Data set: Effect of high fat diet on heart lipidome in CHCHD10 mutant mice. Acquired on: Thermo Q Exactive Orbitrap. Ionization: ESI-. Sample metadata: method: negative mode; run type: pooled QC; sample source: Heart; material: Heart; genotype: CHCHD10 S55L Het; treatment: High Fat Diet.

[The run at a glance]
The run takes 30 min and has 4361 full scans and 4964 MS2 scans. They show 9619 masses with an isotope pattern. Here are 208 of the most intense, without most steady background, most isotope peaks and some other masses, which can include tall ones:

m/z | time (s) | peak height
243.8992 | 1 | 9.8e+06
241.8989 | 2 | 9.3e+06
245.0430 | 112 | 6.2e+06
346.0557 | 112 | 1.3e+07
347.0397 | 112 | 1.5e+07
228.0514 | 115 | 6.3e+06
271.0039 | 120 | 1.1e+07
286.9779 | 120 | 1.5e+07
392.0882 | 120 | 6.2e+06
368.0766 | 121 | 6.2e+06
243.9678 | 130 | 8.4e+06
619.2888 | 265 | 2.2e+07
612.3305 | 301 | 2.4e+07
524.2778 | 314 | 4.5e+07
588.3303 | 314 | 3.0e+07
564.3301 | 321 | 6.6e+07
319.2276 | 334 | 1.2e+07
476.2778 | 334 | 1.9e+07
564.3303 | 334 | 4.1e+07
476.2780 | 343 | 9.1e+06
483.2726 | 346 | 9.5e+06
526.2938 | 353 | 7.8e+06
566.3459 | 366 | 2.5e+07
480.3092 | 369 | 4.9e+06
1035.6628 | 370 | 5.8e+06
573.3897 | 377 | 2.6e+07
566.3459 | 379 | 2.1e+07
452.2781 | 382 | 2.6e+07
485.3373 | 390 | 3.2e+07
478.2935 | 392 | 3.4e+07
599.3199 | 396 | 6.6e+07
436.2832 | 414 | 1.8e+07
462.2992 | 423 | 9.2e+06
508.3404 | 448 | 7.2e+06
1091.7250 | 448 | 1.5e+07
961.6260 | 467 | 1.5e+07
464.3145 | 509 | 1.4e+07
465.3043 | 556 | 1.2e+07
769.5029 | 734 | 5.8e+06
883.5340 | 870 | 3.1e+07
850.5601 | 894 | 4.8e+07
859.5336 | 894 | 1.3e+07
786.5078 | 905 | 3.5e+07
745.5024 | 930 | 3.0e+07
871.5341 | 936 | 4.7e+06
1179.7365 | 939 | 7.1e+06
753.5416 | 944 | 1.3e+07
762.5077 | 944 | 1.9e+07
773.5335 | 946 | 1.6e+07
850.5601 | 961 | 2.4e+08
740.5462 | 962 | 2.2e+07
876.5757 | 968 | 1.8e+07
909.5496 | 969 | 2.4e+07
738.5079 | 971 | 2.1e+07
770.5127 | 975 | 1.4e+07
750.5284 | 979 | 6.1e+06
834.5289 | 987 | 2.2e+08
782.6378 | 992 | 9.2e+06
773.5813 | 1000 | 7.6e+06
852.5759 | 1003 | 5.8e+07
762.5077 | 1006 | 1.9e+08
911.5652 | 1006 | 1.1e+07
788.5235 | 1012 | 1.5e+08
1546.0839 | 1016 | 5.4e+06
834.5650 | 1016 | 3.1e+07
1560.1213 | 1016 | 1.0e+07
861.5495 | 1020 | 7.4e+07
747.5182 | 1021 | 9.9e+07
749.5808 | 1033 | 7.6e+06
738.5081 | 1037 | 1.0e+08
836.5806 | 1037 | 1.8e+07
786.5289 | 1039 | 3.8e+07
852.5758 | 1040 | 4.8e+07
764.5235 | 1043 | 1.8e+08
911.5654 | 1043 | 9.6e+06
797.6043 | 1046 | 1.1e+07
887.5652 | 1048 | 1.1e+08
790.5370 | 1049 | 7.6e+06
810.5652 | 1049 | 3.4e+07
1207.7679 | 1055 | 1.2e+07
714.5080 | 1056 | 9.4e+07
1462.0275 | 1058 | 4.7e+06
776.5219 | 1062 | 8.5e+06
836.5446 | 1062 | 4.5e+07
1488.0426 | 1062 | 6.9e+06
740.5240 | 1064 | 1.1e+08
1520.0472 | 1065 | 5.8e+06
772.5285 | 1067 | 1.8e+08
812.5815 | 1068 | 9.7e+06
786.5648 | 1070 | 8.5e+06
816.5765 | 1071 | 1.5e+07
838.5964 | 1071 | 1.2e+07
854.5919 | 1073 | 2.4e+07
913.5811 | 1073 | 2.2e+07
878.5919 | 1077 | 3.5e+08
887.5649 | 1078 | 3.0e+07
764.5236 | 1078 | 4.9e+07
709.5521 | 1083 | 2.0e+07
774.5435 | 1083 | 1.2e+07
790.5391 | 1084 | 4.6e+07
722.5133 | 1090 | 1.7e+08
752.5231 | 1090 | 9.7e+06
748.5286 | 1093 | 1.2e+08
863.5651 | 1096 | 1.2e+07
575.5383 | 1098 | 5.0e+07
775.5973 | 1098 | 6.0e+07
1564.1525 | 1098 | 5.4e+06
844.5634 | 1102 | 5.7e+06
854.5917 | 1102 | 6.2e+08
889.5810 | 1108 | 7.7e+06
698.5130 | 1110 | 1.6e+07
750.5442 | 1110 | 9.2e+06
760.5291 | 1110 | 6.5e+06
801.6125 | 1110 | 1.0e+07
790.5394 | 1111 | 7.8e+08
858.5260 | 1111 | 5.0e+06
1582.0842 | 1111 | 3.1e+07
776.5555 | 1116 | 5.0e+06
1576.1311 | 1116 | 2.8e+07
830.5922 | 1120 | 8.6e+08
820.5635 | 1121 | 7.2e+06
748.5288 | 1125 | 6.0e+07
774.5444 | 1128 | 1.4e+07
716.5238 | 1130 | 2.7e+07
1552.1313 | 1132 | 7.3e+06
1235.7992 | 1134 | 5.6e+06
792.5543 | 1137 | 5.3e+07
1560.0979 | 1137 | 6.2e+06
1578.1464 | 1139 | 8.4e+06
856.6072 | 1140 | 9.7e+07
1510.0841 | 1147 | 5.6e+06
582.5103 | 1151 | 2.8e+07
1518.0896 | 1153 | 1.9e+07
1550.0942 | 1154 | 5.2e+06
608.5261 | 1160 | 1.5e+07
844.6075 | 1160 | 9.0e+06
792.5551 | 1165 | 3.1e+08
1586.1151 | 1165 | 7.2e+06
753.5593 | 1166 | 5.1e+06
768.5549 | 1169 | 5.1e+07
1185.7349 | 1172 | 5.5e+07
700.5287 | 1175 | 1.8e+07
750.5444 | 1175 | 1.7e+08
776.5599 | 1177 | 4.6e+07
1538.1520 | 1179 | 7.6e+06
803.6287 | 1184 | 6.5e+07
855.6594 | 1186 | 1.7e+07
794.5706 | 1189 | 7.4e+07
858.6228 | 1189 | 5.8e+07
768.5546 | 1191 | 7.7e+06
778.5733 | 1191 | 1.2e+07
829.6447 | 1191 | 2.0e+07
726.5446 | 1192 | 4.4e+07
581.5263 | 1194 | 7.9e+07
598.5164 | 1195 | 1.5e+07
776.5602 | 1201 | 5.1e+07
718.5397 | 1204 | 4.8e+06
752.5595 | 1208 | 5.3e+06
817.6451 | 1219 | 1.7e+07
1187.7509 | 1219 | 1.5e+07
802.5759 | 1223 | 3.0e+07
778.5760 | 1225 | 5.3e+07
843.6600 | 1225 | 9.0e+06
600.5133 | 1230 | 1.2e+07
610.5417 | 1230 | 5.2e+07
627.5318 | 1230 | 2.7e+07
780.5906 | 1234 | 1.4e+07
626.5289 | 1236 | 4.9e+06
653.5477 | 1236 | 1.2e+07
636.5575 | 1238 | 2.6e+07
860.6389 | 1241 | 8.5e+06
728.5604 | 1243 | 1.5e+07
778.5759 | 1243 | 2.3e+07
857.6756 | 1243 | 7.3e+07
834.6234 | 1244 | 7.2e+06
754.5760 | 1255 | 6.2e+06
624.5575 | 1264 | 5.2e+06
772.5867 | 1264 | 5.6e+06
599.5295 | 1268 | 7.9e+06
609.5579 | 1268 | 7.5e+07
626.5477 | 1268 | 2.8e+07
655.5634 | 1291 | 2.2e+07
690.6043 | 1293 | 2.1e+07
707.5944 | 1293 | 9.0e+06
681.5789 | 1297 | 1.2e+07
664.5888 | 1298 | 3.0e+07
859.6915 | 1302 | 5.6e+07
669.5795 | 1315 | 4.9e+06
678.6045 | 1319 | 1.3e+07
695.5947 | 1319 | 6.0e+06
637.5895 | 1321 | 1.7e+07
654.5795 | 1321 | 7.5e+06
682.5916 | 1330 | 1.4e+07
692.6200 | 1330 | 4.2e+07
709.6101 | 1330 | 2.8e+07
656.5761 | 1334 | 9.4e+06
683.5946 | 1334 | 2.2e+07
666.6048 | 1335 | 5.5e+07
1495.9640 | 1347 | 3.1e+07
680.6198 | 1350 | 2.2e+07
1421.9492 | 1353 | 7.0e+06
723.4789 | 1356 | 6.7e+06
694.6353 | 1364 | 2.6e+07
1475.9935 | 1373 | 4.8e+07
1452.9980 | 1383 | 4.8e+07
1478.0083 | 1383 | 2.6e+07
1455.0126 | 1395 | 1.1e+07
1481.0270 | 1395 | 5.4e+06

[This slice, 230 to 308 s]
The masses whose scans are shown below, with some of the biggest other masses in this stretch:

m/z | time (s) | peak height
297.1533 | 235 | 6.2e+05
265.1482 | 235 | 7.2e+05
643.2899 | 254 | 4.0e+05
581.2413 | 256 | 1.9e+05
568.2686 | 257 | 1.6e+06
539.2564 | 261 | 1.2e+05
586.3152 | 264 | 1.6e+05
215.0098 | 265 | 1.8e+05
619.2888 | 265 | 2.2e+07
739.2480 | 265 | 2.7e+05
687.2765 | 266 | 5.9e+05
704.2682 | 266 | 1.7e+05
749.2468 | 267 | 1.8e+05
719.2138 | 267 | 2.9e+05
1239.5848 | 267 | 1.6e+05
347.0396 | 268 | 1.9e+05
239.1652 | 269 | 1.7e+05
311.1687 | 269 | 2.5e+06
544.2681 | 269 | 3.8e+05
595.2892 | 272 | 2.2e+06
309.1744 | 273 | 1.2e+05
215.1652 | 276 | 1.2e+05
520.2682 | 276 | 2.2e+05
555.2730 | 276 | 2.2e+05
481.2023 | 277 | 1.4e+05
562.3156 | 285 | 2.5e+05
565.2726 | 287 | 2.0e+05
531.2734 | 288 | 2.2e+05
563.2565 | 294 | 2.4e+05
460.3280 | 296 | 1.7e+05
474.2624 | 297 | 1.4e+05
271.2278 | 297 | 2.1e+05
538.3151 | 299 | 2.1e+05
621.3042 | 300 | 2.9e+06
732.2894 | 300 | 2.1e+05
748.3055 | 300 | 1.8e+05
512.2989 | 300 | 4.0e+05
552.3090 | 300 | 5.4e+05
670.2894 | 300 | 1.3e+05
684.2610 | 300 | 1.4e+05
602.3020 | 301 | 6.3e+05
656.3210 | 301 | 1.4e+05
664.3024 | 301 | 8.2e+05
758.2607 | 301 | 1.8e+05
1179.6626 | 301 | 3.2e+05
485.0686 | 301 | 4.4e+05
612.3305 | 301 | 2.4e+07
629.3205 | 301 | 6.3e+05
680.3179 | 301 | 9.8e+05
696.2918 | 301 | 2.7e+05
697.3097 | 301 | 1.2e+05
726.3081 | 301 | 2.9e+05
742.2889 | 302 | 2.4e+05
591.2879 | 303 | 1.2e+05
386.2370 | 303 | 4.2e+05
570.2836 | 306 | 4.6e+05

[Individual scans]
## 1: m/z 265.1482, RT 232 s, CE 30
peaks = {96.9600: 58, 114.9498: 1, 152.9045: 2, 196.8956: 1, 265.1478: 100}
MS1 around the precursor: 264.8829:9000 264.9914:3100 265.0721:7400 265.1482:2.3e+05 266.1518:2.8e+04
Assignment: [M-H]- of C12H26O4S: Dodecyl sulfate, CCCCCCCCCCCCOS(=O)(=O)O, or an isomer much like it. Estimated probability 0.90. Class: Organic sulfuric acids and derivatives.
Fragment ions: m/z 265.1478 C12H25O4S- precursor | m/z 96.9600 HO4S- (C12H24 lost)

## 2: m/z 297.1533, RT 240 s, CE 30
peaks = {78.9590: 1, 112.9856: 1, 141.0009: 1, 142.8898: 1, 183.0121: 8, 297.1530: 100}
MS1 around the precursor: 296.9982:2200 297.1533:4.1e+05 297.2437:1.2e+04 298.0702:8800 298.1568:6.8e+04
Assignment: Ion formula probably C16H25O3S-. Estimated probability 0.53.
Fragment ions: m/z 297.1530 C16H25O3S- precursor | m/z 183.0121 C8H7O3S- (C8H18 lost) | m/z 141.0009 C6H5O2S- (C10H20O lost)
Possible structures for C16H26O3S [M-H]- (probability): 4-decan-3-ylbenzenesulfonic acid, CCCCCCCC(CC)c1ccc(S(=O)(=O)O)cc1, p=0.13 | none of these, p=0.87

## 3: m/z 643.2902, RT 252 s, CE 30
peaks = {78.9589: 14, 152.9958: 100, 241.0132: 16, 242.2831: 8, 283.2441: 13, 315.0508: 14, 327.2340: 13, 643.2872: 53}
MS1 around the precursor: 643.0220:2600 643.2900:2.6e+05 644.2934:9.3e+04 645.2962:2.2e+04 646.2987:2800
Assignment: [M-H]- of LPI 22:6, C31H49O12P (rule-based lipid annotation).
Fragment ions: m/z 643.2872 C31H48O12P- precursor | m/z 327.2340 C22H31O2- | m/z 315.0508 C16H11O7- | m/z 283.2441 C21H31- | m/z 152.9958 C3H6O5P- | m/z 78.9589 O3P-

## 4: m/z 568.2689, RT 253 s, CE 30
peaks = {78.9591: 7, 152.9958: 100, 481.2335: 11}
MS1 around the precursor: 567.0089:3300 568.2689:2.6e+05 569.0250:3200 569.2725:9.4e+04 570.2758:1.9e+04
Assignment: Tentatively the lipid LPS 22:6 (C28H44NO9P, [M-H]-). Estimated probability 0.55.
Fragment ions: m/z 152.9958 C3H6O5P- | m/z 78.9591 O3P-

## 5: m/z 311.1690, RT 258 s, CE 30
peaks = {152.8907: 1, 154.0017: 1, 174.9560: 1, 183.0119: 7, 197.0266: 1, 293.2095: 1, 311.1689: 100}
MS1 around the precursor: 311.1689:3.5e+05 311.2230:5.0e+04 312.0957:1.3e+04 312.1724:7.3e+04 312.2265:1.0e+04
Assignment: Ion C17H27O3S-, likely [M-H]- of C17H28O3S; structure open. Estimated probability 0.93. Class: Benzene and substituted derivatives. This scan alone may not settle the call.
Fragment ions: m/z 311.1689 C17H27O3S- precursor | m/z 183.0119 C8H7O3S- (C9H20 lost)
Possible structures for C17H28O3S [M-H]- (probability): 4-undecan-3-ylbenzenesulfonic acid, CCCCCCCCC(CC)c1ccc(S(=O)(=O)O)cc1, p=0.11 | 4-undecan-6-ylbenzenesulfonic acid, CCCCCC(CCCCC)c1ccc(S(=O)(=O)O)cc1, p=0.10 | 4-undecan-2-ylbenzenesulfonic acid, CCCCCCCCCC(C)c1ccc(S(=O)(=O)O)cc1, p=0.06 | C11-LAS, CCCCCCC(CCCC)c1ccc(S(=O)(=O)O)cc1, p=0.04 | none of these, p=0.69

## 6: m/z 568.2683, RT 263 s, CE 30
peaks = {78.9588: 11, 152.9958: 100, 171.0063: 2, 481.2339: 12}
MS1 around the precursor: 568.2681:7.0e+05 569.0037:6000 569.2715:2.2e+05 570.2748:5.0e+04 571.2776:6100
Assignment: Tentatively the lipid LPS 22:6 (C28H44NO9P, [M-H]-). Estimated probability 0.55.
Fragment ions: m/z 152.9958 C3H6O5P- | m/z 78.9588 O3P-

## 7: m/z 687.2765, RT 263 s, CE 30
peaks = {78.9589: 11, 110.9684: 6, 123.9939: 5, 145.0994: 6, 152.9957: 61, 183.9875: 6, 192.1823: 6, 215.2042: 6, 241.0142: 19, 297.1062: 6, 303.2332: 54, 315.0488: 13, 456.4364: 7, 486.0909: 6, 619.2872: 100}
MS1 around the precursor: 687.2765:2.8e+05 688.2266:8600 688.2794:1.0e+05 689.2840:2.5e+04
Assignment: Tentatively the lipid LPI 20:4 (C29H49O12P, [M-H+HCOONa]-). Another ion of the same compound would help confirm this. Estimated probability 0.67.
Fragment ions: m/z 303.2332 C20H31O2- | m/z 78.9589 O3P-

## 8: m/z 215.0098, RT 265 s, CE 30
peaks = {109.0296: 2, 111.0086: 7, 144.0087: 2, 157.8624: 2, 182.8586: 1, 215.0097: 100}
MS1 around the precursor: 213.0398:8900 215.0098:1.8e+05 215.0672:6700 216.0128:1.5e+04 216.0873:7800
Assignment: Ion formula probably C10H3N2O4-. This scan alone may not settle the call.

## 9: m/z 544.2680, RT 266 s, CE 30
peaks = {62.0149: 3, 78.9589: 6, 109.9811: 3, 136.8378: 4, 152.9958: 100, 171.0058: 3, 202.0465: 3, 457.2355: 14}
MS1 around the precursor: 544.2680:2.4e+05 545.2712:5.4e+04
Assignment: Lipid LPS 20:4 (C26H44NO9P, [M-H]-); chains and positions are not fixed. Estimated probability 0.94.
Fragment ions: m/z 457.2355 C23H38O7P- (C3H5NO2 lost) | m/z 152.9958 C3H6O5P- | m/z 78.9589 O3P-

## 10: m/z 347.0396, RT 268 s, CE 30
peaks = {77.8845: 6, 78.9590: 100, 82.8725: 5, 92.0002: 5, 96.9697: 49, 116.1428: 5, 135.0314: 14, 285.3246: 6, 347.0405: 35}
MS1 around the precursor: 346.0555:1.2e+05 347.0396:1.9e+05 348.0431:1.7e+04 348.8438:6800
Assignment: Likely Inosine-5'-monophosphate, O=c1nc[nH]c2c1ncn2C1OC(COP(=O)(O)O)C(O)C1O (C10H13N4O8P, [M-H]-). Estimated probability 0.90. Class: Purine nucleotides.
Fragment ions: m/z 347.0405 C10H12N4O8P- precursor | m/z 135.0314 C5H3N4O- (*n1cnc2c(=O)nc[nH]c21) | m/z 96.9697 H2O4P- dihydrogen phosphate | m/z 78.9590 O3P- metaphosphate
Possible structures for C10H13N4O8P [M-H]- (probability): Inosine-5'-monophosphate, O=c1nc[nH]c2c1ncn2C1OC(COP(=O)(O)O)C(O)C1O, p=0.90 | none of these, p=0.10

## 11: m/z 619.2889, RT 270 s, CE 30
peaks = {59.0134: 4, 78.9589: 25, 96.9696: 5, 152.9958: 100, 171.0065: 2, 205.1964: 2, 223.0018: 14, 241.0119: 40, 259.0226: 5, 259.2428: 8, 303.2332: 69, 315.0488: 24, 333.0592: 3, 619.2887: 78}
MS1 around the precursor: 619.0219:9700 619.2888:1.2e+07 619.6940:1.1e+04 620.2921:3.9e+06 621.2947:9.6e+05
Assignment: Comes out with scan 7, and together they fit one molecule, C29H49O12P, as [M-H+HCOONa]- there and [M-H]- here. Level 3: LPI 20:4 | C29H49O12P | [M-H]-.
Fragment ions: m/z 619.2887 C29H48O12P- precursor | m/z 315.0488 C9H16O10P- | m/z 303.2332 C20H31O2- | m/z 259.2428 C19H31- | m/z 259.0226 C6H12O9P- | m/z 241.0119 C6H10O8P- | m/z 223.0018 C6H8O7P- | m/z 152.9958 C3H6O5P- | m/z 96.9696 H2O4P- | m/z 78.9589 O3P- | m/z 59.0134 C2H3O2-

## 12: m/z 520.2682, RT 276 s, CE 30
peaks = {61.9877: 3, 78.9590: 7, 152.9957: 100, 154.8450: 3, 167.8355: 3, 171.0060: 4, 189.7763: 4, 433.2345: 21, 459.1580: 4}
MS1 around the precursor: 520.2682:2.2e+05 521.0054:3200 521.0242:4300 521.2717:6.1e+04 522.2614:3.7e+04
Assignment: Tentatively the lipid LPS 18:2 (C24H44NO9P, [M-H]-). Estimated probability 0.51.
Fragment ions: m/z 152.9957 C3H6O5P- | m/z 78.9590 O3P-

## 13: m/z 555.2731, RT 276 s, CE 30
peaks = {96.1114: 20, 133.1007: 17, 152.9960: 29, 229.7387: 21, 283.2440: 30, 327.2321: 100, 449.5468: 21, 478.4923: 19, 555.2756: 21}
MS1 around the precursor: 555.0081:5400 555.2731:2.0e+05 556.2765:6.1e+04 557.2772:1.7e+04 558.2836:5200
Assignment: Tentatively the lipid LPG 22:6 (C28H45O9P, [M-H]-). This scan alone may not settle the call. Estimated probability 0.54.
Fragment ions: m/z 555.2756 C28H44O9P- precursor | m/z 327.2321 C22H31O2- | m/z 283.2440 C21H31- | m/z 152.9960 C3H6O5P-

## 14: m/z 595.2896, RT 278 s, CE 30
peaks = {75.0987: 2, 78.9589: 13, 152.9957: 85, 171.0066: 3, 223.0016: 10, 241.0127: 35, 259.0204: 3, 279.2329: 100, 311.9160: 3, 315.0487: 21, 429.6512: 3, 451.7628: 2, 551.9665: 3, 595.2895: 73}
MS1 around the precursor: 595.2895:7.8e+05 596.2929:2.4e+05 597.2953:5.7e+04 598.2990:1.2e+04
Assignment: Level 3: LPI 18:2 | C27H49O12P | [M-H]-.
Fragment ions: m/z 595.2895 C27H48O12P- precursor | m/z 315.0487 C9H16O10P- | m/z 279.2329 C18H31O2- | m/z 241.0127 C6H10O8P- | m/z 223.0016 C6H8O7P- | m/z 152.9957 C3H6O5P- | m/z 78.9589 O3P-

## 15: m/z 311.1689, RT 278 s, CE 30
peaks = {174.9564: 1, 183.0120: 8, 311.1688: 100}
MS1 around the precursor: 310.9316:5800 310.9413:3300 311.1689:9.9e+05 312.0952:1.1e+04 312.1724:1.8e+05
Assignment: Tentatively 4-undecan-2-ylbenzenesulfonic acid, CCCCCCCCCC(C)c1ccc(S(=O)(=O)O)cc1 or a related isomer (C17H28O3S, [M-H]-). Estimated probability 0.51. Class: Benzene and substituted derivatives. This scan alone may not settle the call.
Fragment ions: m/z 311.1688 C17H27O3S- precursor | m/z 183.0120 C8H7O3S- (C9H20 lost)
Possible structures for C17H28O3S [M-H]- (probability): 4-undecan-2-ylbenzenesulfonic acid, CCCCCCCCCC(C)c1ccc(S(=O)(=O)O)cc1, p=0.14 | 4-undecan-3-ylbenzenesulfonic acid, CCCCCCCCC(CC)c1ccc(S(=O)(=O)O)cc1, p=0.04 | C11-LAS, CCCCCCC(CCCC)c1ccc(S(=O)(=O)O)cc1, p=0.03 | none of these, p=0.79

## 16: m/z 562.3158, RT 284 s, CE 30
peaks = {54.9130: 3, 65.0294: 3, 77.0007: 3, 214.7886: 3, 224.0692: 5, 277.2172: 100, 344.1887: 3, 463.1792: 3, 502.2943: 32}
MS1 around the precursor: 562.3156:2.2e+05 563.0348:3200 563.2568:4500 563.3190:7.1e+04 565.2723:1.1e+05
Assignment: Lipid: LPC 18:3 (C26H48NO7P, [M+HCOO]-).
Fragment ions: m/z 502.2943 C25H45NO7P- (C2H4O2 lost) | m/z 277.2172 C18H29O2- | m/z 224.0692 C7H15NO5P-

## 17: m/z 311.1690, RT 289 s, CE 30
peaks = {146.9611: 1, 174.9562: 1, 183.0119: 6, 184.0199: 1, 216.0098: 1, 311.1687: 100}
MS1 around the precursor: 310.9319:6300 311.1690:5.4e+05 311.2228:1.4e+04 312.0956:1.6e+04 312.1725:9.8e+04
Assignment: Tentatively 4-undecan-2-ylbenzenesulfonic acid, CCCCCCCCCC(C)c1ccc(S(=O)(=O)O)cc1 or a related isomer (C17H28O3S, [M-H]-). Estimated probability 0.52. Class: Benzene and substituted derivatives.
Fragment ions: m/z 311.1687 C17H27O3S- precursor | m/z 184.0199 C8H8O3S-• | m/z 183.0119 C8H7O3S- (C9H20 lost)
Possible structures for C17H28O3S [M-H]- (probability): 4-undecan-2-ylbenzenesulfonic acid, CCCCCCCCCC(C)c1ccc(S(=O)(=O)O)cc1, p=0.16 | 4-undecan-3-ylbenzenesulfonic acid, CCCCCCCCC(CC)c1ccc(S(=O)(=O)O)cc1, p=0.05 | C11-LAS, CCCCCCC(CCCC)c1ccc(S(=O)(=O)O)cc1, p=0.04 | none of these, p=0.75

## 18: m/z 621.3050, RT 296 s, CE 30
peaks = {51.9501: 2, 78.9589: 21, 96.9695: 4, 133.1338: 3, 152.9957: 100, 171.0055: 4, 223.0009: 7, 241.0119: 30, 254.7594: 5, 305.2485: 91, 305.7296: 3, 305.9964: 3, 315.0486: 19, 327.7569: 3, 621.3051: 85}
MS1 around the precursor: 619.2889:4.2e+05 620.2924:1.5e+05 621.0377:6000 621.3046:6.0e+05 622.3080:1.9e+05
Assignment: lysophosphatidylinositol; LPI 20:3; C29H51O12P; [M-H]-.
Fragment ions: m/z 621.3051 C29H50O12P- precursor | m/z 315.0486 C9H16O10P- | m/z 305.2485 C20H33O2- | m/z 241.0119 C6H10O8P- | m/z 223.0009 C6H8O7P- | m/z 152.9957 C3H6O5P- | m/z 96.9695 H2O4P- | m/z 78.9589 O3P-

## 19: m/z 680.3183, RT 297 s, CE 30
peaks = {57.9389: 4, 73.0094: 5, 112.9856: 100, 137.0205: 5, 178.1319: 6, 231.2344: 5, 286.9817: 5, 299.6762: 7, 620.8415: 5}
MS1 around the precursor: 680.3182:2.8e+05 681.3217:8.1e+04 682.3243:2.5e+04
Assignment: Ion formula probably C32H52NNaO11P-. Another ion of the same compound would help confirm this. Estimated probability 0.61.
Fragment ions: m/z 112.9856 C2H2NaO4-

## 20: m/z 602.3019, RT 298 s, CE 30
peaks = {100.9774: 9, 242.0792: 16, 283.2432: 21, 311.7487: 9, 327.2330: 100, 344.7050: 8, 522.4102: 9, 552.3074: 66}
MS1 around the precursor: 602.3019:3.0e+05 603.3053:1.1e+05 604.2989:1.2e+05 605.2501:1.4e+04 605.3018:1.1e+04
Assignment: Tentatively the lipid LPC 22:6 (C30H50NO7P, [M+Cl]-). Estimated probability 0.55.
Fragment ions: m/z 327.2330 C22H31O2- | m/z 283.2432 C21H31-

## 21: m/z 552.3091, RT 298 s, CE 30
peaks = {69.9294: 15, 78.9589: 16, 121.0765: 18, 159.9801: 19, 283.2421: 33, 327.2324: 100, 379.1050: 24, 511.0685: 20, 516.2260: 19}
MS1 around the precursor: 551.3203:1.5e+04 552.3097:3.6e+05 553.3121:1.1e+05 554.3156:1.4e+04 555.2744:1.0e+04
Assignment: Ion formula probably C29H47NO7P-. Estimated probability 0.50.
Fragment ions: m/z 327.2324 C22H31O2- | m/z 283.2421 C21H31- | m/z 159.9801 C4H3NO4P- | m/z 78.9589 O3P-

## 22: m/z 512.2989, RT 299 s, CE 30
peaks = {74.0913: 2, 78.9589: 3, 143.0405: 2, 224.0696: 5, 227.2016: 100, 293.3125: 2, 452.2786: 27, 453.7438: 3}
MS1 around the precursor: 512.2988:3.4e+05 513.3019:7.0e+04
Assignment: LPC 14:0, C22H46NO7P, [M+HCOO]-; lysophosphatidylcholine by its class-specific fragments.
Fragment ions: m/z 452.2786 C21H43NO7P- (C2H4O2 lost) | m/z 227.2016 C14H27O2- | m/z 224.0696 C7H15NO5P-

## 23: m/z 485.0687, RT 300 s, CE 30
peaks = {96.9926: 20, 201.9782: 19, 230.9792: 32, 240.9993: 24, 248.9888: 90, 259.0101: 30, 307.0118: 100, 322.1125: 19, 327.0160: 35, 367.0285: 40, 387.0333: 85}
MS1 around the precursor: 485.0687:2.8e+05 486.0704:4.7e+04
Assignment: Formula candidates: C19H21N2O9S2-, score 0.14.

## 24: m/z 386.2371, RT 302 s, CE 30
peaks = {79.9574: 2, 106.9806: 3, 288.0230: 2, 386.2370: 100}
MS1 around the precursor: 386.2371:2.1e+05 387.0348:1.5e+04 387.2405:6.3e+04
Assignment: Tentatively the lipid FA 18:2 amide of taurine (C20H37NO4S, [M-H]-). Estimated probability 0.64.
Fragment ions: m/z 386.2370 C20H36NO4S- precursor | m/z 106.9806 C2H3O3S-

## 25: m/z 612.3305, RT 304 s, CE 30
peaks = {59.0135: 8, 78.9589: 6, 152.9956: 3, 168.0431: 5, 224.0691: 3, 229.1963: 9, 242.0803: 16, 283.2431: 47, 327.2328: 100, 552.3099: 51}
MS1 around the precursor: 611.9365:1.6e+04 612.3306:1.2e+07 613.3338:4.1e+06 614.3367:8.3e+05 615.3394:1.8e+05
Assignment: Appears at about the same time as scan 20, and the two masses fit one molecule, C30H50NO7P, as [M+Cl]- there and [M+HCOO]- here. [M+HCOO]- of LPC 22:6, C30H50NO7P (rule-based lipid annotation).
Fragment ions: m/z 552.3099 C29H47NO7P- (C2H4O2 lost) | m/z 327.2328 C22H31O2- | m/z 283.2431 C21H31- | m/z 242.0803 C7H17NO6P- | m/z 229.1963 C17H25- | m/z 168.0431 C4H11NO4P- | m/z 78.9589 O3P- | m/z 59.0135 C2H3O2-

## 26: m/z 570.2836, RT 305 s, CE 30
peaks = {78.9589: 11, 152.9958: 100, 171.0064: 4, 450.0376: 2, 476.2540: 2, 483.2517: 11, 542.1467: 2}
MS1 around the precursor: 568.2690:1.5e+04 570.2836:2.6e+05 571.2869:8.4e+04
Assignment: Likely the lipid LPS 22:5 (C28H46NO9P, [M-H]-). Estimated probability 0.76.
Fragment ions: m/z 483.2517 C25H40O7P- (C3H5NO2 lost) | m/z 171.0064 C3H8O6P- | m/z 152.9958 C3H6O5P- | m/z 78.9589 O3P-

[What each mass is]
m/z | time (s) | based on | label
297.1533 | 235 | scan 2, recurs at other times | tentatively C16H25O3S- (perhaps background, or a peak's tail)
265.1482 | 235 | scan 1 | Dodecyl sulfate or an isomer, C12H26O4S [M-H]-, usually a lab contaminant
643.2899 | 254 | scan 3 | LPI 22:6, C31H49O12P [M-H]-
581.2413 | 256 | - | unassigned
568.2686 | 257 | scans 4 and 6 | tentatively LPS 22:6, C28H44NO9P [M-H]-
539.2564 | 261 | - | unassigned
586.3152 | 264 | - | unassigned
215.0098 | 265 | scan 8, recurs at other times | tentatively C10H3N2O4- (perhaps background, or a peak's tail)
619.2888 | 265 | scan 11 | LPI 20:4, C29H49O12P [M-H]-
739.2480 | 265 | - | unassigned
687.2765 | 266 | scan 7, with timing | probably [M-H+HCOONa]- of the molecule that gives 619.2888 (LPI 20:4)
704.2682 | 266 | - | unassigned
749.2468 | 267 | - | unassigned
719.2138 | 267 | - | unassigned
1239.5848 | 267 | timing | probably [2M-H]- of the molecule that gives 619.2888 (LPI 20:4)
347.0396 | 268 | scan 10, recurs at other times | likely Inosine-5'-monophosphate, C10H13N4O8P [M-H]- (perhaps background, or a peak's tail)
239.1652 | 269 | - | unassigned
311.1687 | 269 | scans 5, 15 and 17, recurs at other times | tentatively 4-undecan-2-ylbenzenesulfonic acid or an isomer, C17H28O3S [M-H]-, usually a lab contaminant (perhaps background, or a peak's tail)
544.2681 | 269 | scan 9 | LPS 20:4, C26H44NO9P [M-H]-
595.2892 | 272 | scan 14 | LPI 18:2, C27H49O12P [M-H]-
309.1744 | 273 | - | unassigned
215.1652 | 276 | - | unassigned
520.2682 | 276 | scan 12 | tentatively LPS 18:2, C24H44NO9P [M-H]-
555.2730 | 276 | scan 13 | tentatively LPG 22:6, C28H45O9P [M-H]-
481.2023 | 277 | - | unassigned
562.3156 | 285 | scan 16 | LPC 18:3, C26H48NO7P [M+HCOO]-
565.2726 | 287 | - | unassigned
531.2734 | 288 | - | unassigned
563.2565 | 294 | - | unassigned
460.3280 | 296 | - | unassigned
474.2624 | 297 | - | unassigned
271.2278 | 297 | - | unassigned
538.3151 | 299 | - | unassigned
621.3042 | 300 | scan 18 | LPI 20:3, C29H51O12P [M-H]-
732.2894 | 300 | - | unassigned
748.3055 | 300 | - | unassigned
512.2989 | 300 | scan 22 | LPC 14:0, C22H46NO7P [M+HCOO]-
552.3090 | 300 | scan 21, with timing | C29H47NO7P-, probably an in-source fragment of the molecule that gives 612.3305 (LPC 22:6)
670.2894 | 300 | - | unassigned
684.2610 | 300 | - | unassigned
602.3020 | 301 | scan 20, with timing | probably [M+Cl]- of the molecule that gives 612.3305 (LPC 22:6)
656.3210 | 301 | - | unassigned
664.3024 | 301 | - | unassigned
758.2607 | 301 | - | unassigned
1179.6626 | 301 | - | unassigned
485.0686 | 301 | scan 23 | unassigned
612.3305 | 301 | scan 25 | LPC 22:6, C30H50NO7P [M+HCOO]-
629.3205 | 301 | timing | probably [M+NO3]- of the molecule that gives 612.3305 (LPC 22:6)
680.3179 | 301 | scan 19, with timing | probably [M+HCOO+HCOONa]- of the molecule that gives 612.3305 (LPC 22:6)
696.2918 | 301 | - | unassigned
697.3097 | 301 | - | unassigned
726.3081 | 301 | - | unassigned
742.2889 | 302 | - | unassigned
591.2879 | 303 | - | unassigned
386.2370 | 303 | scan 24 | tentatively FA 18:2 amide of taurine, C20H37NO4S [M-H]-
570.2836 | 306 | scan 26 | likely LPS 22:5, C28H46NO9P [M-H]-

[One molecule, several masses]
- At 265 s, 3 masses probably come from one molecule, LPI 20:4 (C29H49O12P): 619.2888 [M-H]-, 687.2765 [M-H+HCOONa]- and 1239.5848 [2M-H]-.
- At 301 s, 5 masses probably come from one molecule, LPC 22:6 (C30H50NO7P): 612.3305 [M+HCOO]-, 602.3020 [M+Cl]-, 629.3205 [M+NO3]-, 680.3179 [M+HCOO+HCOONa]- and 552.3090 fragment.